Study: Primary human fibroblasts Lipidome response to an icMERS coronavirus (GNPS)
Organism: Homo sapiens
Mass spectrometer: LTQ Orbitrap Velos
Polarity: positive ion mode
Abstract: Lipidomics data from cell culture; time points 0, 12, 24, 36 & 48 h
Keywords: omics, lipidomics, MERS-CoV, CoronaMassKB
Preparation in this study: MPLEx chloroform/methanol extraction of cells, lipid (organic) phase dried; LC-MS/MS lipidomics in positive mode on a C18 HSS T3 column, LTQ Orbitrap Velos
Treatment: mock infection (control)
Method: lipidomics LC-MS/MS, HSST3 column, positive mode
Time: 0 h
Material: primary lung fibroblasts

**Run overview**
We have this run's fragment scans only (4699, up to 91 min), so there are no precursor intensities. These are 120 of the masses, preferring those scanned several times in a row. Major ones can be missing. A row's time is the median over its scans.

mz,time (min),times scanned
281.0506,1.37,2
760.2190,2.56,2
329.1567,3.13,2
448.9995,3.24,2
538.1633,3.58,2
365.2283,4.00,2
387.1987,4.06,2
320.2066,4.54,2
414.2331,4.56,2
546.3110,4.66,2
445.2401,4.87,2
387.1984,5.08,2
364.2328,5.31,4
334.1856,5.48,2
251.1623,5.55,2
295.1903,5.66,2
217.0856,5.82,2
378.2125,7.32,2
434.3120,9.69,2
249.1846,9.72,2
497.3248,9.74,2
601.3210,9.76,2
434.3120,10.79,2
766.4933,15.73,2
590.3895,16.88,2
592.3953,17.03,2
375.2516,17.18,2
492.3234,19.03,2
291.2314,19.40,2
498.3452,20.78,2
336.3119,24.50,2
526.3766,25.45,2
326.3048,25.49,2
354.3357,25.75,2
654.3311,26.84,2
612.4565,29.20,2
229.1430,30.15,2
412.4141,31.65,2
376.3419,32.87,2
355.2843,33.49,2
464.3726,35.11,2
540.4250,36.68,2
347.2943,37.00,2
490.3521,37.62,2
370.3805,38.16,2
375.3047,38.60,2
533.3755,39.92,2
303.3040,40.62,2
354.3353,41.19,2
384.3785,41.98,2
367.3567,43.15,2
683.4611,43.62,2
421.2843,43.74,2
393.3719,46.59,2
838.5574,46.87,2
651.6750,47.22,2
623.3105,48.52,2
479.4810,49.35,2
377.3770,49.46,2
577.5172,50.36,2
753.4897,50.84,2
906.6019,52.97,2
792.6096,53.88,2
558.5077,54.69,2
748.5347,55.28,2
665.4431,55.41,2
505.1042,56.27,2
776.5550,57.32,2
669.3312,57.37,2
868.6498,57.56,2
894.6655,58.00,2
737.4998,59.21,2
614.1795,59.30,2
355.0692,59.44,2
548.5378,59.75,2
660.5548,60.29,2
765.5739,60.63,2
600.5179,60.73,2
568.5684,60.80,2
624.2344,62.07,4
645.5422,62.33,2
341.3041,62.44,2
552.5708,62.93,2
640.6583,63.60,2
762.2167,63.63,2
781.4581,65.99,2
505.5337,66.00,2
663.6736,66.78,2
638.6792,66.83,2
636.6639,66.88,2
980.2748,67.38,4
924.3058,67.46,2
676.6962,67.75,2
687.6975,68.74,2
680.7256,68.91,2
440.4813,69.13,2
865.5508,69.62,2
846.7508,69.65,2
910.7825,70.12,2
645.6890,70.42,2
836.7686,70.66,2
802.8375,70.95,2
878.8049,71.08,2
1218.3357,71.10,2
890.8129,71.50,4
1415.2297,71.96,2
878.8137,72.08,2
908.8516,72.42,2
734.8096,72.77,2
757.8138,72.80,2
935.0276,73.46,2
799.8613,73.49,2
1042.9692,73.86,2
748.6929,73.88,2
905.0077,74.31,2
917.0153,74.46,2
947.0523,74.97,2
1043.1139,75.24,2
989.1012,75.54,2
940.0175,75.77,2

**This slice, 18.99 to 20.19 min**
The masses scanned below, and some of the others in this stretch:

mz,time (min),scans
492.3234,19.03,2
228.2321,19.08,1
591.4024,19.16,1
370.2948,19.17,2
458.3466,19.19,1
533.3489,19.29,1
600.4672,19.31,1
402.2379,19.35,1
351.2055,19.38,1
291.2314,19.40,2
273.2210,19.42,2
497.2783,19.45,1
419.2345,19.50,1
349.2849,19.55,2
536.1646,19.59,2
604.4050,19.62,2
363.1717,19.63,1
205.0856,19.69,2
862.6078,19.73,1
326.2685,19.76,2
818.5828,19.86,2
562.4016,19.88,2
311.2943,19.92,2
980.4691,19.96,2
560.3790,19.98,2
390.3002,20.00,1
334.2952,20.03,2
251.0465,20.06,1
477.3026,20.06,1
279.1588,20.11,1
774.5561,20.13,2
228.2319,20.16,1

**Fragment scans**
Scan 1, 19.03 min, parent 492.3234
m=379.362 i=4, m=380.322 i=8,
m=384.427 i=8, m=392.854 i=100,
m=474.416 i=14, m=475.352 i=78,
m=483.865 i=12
Tentative composition C28H47NO4P+. Another ion of the same compound would help confirm this. Much of the strong signal is not assigned to this ion.

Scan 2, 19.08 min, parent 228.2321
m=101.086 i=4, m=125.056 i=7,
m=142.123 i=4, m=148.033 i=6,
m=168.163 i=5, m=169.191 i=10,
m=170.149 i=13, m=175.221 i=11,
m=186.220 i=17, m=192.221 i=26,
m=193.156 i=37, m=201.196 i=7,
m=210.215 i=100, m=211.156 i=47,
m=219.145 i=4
Tentative composition C14H30NO+.

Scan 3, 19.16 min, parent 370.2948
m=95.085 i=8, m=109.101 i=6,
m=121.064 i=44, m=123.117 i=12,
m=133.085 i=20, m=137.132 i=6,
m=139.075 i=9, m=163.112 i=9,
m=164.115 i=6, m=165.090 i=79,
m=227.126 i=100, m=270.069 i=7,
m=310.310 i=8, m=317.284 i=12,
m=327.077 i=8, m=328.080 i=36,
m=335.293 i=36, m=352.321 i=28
By mass alone: 137.132 C10H17+, 123.117 C9H15+, 109.101 C8H13+, 95.085 C7H11+. Candidate ion formulas, none certain: C21H40NO4+ 0.28. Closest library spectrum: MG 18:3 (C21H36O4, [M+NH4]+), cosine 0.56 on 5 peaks; too weak to name it.

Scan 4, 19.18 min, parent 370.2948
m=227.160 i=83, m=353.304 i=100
Composition C21H40NO4+; not identified further. This scan alone may not settle the call. Much of the strong signal is not assigned to this ion.

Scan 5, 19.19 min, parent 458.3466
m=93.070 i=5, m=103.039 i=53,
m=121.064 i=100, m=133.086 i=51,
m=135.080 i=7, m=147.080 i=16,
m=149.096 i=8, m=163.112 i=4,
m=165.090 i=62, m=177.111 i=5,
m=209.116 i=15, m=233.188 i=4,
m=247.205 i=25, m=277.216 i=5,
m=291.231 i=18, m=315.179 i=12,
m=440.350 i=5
Tentatively CCCCCCC(C)(C)c1ccc(OCCOCCOCCOCCOCCO)cc1 or a related isomer (C25H44O6, [M+NH4]+).
Fragment ions:
93.070 = C7H9+
103.039 = C4H7O3+
121.064 = C8H9O+
135.080 = C9H11O+
147.080 = C10H11O+
149.096 = C10H13O+
163.112 = C11H15O+
165.090 = C10H13O2+
209.116 = C12H17O3+
233.188 = C16H25O+
247.205 = C17H27O+
315.179 = C16H27O6+
Possible structures for C25H44O6 [M+NH4]+ (probability):
CCCCCCC(C)(C)c1ccc(OCCOCCOCCOCCOCCO)cc1: 0.22
CCCCCCCCCc1ccc(OCCOCCOCCOCCOCCO)cc1: 0.16
not listed: 0.62

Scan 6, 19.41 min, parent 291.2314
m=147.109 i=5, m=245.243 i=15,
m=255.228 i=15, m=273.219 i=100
Ion C19H31O2+, likely [M+H]+ of C19H30O2; structure open. This scan alone may not settle the call.
Fragment ions:
273.219 = C19H29O+

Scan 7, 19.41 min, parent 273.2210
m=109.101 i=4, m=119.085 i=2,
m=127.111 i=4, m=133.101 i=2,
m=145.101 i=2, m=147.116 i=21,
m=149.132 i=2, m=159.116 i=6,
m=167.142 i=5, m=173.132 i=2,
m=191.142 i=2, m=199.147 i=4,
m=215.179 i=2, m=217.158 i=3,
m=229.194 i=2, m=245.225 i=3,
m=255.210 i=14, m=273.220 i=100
Elutes with scan 6, and together they fit one molecule, C19H30O2, as [M+H]+ there and [M+H-H2O]+ here. So this ion is probably C19H29O+.
Fragment ions:
109.101 = C8H13+
119.085 = C9H11+
127.111 = C8H15O+
133.101 = C10H13+
145.101 = C11H13+
147.116 = C11H15+
149.132 = C11H17+
159.116 = C12H15+
167.142 = C11H19O+
173.132 = C13H17+
191.142 = C13H19O+
199.147 = C15H19+
215.179 = C16H23+
217.158 = C15H21O+
229.194 = C17H25+
245.225 = C18H29+
255.210 = C19H27+
273.220 = C19H29O+ precursor

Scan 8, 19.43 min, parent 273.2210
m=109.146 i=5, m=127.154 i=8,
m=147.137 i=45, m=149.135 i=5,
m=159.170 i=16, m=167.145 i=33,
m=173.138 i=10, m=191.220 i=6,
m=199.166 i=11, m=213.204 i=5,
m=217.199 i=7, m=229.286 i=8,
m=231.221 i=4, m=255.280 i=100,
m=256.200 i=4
Appears at about the same time as scan 6, and together they fit one molecule, C19H30O2, as [M+H]+ there and [M+H-H2O]+ here. That would make the ion C19H29O+.

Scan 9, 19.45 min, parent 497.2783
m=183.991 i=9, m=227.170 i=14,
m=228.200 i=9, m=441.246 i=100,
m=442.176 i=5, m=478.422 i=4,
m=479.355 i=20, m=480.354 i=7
Tentative composition C28H43NaO4P+. Another ion of the same compound would help confirm this.

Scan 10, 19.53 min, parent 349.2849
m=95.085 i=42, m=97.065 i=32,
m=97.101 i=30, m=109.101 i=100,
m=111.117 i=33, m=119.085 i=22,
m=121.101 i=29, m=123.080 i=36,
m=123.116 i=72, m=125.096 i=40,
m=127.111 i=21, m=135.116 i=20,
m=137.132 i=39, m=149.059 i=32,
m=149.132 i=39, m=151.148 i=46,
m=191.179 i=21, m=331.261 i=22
By mass alone: 151.148 C11H19+, 149.132 C11H17+, 137.132 C10H17+, 135.116 C10H15+, 123.116 C9H15+, 121.101 C9H13+, 119.085 C9H11+, 111.117 C8H15+, 109.101 C8H13+, 97.101 C7H13+, 95.085 C7H11+. Candidate ion formulas, none certain: C21H37N2O2+ 0.30. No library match.

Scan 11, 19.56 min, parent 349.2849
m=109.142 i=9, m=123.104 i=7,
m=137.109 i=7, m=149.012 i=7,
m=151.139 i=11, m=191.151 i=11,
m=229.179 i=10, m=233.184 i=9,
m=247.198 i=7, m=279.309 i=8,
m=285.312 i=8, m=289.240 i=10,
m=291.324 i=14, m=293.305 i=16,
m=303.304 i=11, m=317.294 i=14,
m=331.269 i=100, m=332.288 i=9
Tentative composition C21H37N2O2+. Much of the strong signal is not assigned to this ion.

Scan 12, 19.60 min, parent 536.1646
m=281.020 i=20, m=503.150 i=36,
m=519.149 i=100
Likely siloxane background ion. This scan alone may not settle the call.

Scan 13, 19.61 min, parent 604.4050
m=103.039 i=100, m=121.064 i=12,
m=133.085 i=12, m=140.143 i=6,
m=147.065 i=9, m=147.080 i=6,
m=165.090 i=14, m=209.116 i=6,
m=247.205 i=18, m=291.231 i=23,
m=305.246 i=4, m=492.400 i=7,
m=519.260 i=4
Tentatively CCCCCCCCCc1ccc(OCCOCCOCCOCCOCCOCCOCCOCC(=O)O)cc1 or a related isomer (C31H54O10, [M+NH4]+).
Fragment ions:
103.039 = C4H7O3+
121.064 = C8H9O+
133.085 = C6H13O3+
147.065 = C6H11O4+
147.080 = C10H11O+
165.090 = C10H13O2+
209.116 = C12H17O3+
247.205 = C17H27O+
291.231 = C19H31O2+
305.246 = C20H33O2+
Possible structures for C31H54O10 [M+NH4]+ (probability):
CCCCCCCCCc1ccc(OCCOCCOCCOCCOCCOCCOCCOCC(=O)O)cc1: 0.38
CCC(C)CCC(CC)c1ccc(OCCOCCOCCOCCOCCOCCOCCOCC(=O)O)cc1: 0.06
not listed: 0.56

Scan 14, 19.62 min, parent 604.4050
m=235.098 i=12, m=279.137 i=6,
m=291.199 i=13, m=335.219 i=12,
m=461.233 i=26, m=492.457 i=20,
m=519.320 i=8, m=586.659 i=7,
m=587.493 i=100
Tentative composition C31H58NO10+. This scan alone may not settle the call. Much of the strong signal is not assigned to this ion.

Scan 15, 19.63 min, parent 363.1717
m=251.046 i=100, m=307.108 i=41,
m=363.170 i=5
Tentative composition C20H28O4P+.
Fragment ions:
251.046 = C12H12O4P+
307.108 = C16H20O4P+
363.170 = C20H28O4P+ precursor
Possible structures for C20H27O4P [M+H]+ (probability):
bis(4-tert-butylphenyl) hydrogen phosphate, CC(C)(C)c1ccc(OP(=O)(O)Oc2ccc(C(C)(C)C)cc2)cc1: 0.23
bis(2-tert-butylphenyl) hydrogen phosphate, CC(C)(C)c1ccccc1OP(=O)(O)Oc1ccccc1C(C)(C)C: 0.08
not listed: 0.69

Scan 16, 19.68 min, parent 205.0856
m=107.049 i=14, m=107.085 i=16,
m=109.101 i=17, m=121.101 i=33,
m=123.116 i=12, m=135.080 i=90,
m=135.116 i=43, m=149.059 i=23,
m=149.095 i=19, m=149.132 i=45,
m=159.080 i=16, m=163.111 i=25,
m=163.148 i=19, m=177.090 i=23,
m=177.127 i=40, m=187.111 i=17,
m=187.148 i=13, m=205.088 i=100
Composition C12H13O3+; not identified further.

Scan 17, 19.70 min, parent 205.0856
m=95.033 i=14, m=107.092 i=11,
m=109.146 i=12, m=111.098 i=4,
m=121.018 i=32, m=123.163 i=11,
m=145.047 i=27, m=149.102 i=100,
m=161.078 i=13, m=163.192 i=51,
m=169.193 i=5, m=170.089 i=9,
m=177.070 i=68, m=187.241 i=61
Composition C12H13O3+; not identified further. This scan alone may not settle the call. Much of the strong signal is not assigned to this ion.

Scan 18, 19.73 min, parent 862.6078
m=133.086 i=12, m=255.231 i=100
Tentatively CCCCCCCCCCCCCC(=O)OCCOCCOCCOCCOCCOCCOCCOCCOCCOCCOCCOCCOCCOCCO or a related isomer (C42H84O16, [M+NH4]+).
Fragment ions:
133.086 = C6H13O3+
255.231 = C16H31O2+
Possible structures for C42H84O16 [M+NH4]+ (probability):
CCCCCCCCCCCCCC(=O)OCCOCCOCCOCCOCCOCCOCCOCCOCCOCCOCCOCCOCCOCCO: 0.48
not listed: 0.52

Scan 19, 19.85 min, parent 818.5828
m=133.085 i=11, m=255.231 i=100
Tentatively CCCCCCCCCCCCCC(=O)OCCOCCOCCOCCOCCOCCOCCOCCOCCOCCOCCOCCOCCO or a related isomer (C40H80O15, [M+NH4]+).
Fragment ions:
133.085 = C6H13O3+
255.231 = C16H31O2+
Possible structures for C40H80O15 [M+NH4]+ (probability):
CCCCCCCCCCCCCC(=O)OCCOCCOCCOCCOCCOCCOCCOCCOCCOCCOCCOCCOCCO: 0.45
not listed: 0.55

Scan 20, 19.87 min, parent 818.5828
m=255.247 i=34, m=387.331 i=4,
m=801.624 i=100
Composition C40H84NO15+; not identified further. This scan alone may not settle the call. Much of the strong signal is not assigned to this ion.

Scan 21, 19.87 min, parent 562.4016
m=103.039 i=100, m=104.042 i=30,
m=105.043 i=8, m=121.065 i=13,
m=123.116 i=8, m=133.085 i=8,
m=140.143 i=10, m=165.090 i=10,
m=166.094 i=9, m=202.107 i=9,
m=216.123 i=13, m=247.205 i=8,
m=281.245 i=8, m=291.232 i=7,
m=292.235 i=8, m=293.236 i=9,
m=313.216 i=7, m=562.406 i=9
By mass alone: 140.143 C9H18N+, 123.116 C9H15+, 103.039 C4H7O3+. No formula scored well. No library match.

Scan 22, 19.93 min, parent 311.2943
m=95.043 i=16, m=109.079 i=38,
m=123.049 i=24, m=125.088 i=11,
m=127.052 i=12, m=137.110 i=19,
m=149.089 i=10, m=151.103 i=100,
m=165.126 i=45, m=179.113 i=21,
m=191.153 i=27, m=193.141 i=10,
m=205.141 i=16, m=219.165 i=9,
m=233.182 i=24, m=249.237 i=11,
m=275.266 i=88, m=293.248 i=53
Tentative composition C20H39O2+. Much of the strong signal is not assigned to this ion.

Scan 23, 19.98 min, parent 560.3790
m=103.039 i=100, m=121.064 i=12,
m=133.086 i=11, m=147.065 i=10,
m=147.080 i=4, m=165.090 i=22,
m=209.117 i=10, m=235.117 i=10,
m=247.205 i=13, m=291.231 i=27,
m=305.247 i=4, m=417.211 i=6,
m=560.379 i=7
Tentatively CCCCCCCCCc1ccc(OCCOCCOCCOCCOCCOCCOCC(=O)O)cc1 or a related isomer (C29H50O9, [M+NH4]+).
Fragment ions:
103.039 = C4H7O3+
121.064 = C8H9O+
133.086 = C6H13O3+
147.065 = C6H11O4+
147.080 = C10H11O+
165.090 = C10H13O2+
209.117 = C12H17O3+
235.117 = C10H19O6+
247.205 = C17H27O+
291.231 = C19H31O2+
305.247 = C20H33O2+
417.211 = C20H33O9+
560.379 = C29H54NO9+ precursor
Possible structures for C29H50O9 [M+NH4]+ (probability):
CCCCCCCCCc1ccc(OCCOCCOCCOCCOCCOCCOCC(=O)O)cc1: 0.10
CCC(C)CCC(CC)c1ccc(OCCOCCOCCOCCOCCOCCOCC(=O)O)cc1: 0.06
not listed: 0.84

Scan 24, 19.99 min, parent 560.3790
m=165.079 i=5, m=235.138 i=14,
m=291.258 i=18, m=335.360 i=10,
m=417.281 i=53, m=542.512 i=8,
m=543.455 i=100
Tentative composition C29H54NO9+. This scan alone may not settle the call. Much of the strong signal is not assigned to this ion.

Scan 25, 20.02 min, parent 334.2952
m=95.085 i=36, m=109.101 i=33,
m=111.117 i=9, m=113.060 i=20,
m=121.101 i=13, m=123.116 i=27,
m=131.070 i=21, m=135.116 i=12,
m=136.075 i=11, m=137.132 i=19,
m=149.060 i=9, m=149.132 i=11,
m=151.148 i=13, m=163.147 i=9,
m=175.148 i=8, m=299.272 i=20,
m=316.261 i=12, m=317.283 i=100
By mass alone: 123.116 C9H15+, 121.101 C9H13+, 111.117 C8H15+, 109.101 C8H13+, 95.085 C7H11+. No formula scored well. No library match.

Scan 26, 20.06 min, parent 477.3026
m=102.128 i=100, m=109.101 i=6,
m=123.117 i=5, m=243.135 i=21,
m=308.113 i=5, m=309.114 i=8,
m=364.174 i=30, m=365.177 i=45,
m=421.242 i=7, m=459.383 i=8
By mass alone: 109.101 C8H13+, 102.128 C6H16N+. No formula scored well. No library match.

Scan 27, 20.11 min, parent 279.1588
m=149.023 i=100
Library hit: Dibutyl phthalate; C16H22O4; [M+H]+; CCCCOC(=O)c1ccccc1C(=O)OCCCC. No standard was run, so an isomer is possible.
Fragment ions:
149.023 = C8H5O3+

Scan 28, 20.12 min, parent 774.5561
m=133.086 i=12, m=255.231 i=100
Tentatively CCCCCCCCCCCCCC(=O)OCCOCCOCCOCCOCCOCCOCCOCCOCCOCCOCCOCCO or a related isomer (C38H76O14, [M+NH4]+).
Fragment ions:
133.086 = C6H13O3+
255.231 = C16H31O2+
Possible structures for C38H76O14 [M+NH4]+ (probability):
CCCCCCCCCCCCCC(=O)OCCOCCOCCOCCOCCOCCOCCOCCOCCOCCOCCOCCO: 0.33
not listed: 0.67

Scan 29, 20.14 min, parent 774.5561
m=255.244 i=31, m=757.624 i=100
Composition C38H80NO14+; not identified further. This scan alone may not settle the call. Much of the strong signal is not assigned to this ion.

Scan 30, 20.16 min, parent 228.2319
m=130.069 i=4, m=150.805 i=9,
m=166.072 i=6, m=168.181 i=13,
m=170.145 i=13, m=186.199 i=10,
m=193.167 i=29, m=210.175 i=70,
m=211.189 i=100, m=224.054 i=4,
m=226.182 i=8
Tentative composition C14H30NO+. This scan alone may not settle the call.

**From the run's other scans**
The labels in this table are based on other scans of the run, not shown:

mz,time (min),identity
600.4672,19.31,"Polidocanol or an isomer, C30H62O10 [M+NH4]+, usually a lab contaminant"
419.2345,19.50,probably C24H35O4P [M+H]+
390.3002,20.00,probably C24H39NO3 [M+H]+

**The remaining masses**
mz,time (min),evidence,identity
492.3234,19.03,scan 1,tentatively C28H47NO4P+ (the spectrum may be mixed)
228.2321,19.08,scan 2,tentatively C14H30NO+
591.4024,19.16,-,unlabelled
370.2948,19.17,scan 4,probably C21H40NO4+ (the spectrum may be mixed)
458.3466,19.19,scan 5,"tentatively CCCCCCC(C)(C)c1ccc(OCCOCCOCCOCCOCCO)cc1 or an isomer, C25H44O6 [M+NH4]+, usually a lab contaminant"
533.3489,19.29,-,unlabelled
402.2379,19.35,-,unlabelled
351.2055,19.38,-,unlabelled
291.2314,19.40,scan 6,probably C19H30O2 [M+H]+
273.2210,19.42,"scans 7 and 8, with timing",probably [M+H-H2O]+ of the molecule that gives 291.2314 (C19H30O2)
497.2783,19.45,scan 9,tentatively C28H43NaO4P+
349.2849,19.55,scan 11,tentatively C21H37N2O2+ (the spectrum may be mixed)
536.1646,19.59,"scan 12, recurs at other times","probably a siloxane background ion (perhaps background, or a peak's tail)"
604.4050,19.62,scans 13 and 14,"tentatively CCCCCCCCCc1ccc(OCCOCCOCCOCCOCCOCCOCCOCC(=O)O)cc1 or an isomer, C31H54O10 [M+NH4]+, usually a lab contaminant"
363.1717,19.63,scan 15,tentatively C20H28O4P+
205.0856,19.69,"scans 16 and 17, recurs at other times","probably C12H13O3+ (perhaps background, or a peak's tail)"
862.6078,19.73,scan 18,"tentatively CCCCCCCCCCCCCC(=O)OCCOCCOCCOCCOCCOCCOCCOCCOCCOCCOCCOCCOCCOCCO or an isomer, C42H84O16 [M+NH4]+, usually a lab contaminant"
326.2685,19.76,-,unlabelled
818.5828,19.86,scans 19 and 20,"tentatively CCCCCCCCCCCCCC(=O)OCCOCCOCCOCCOCCOCCOCCOCCOCCOCCOCCOCCOCCO or an isomer, C40H80O15 [M+NH4]+, usually a lab contaminant"
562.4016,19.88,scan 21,unlabelled
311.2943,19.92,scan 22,tentatively C20H39O2+ (the spectrum may be mixed)
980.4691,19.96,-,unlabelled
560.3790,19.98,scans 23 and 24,"tentatively CCCCCCCCCc1ccc(OCCOCCOCCOCCOCCOCCOCC(=O)O)cc1 or an isomer, C29H50O9 [M+NH4]+, usually a lab contaminant"
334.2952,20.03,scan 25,unlabelled
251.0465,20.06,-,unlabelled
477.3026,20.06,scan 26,unlabelled
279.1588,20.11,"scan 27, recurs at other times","putatively Dibutyl phthalate or an isomer, C16H22O4 [M+H]+, usually a lab contaminant (perhaps background, or a peak's tail)"
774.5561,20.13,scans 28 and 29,"tentatively CCCCCCCCCCCCCC(=O)OCCOCCOCCOCCOCCOCCOCCOCCOCCOCCOCCOCCO or an isomer, C38H76O14 [M+NH4]+, usually a lab contaminant"
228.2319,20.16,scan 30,tentatively C14H30NO+

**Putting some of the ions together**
- At 19.40 min, 2 masses probably come from one molecule, C19H30O2: 291.2314 [M+H]+ and 273.2210 [M+H-H2O]+.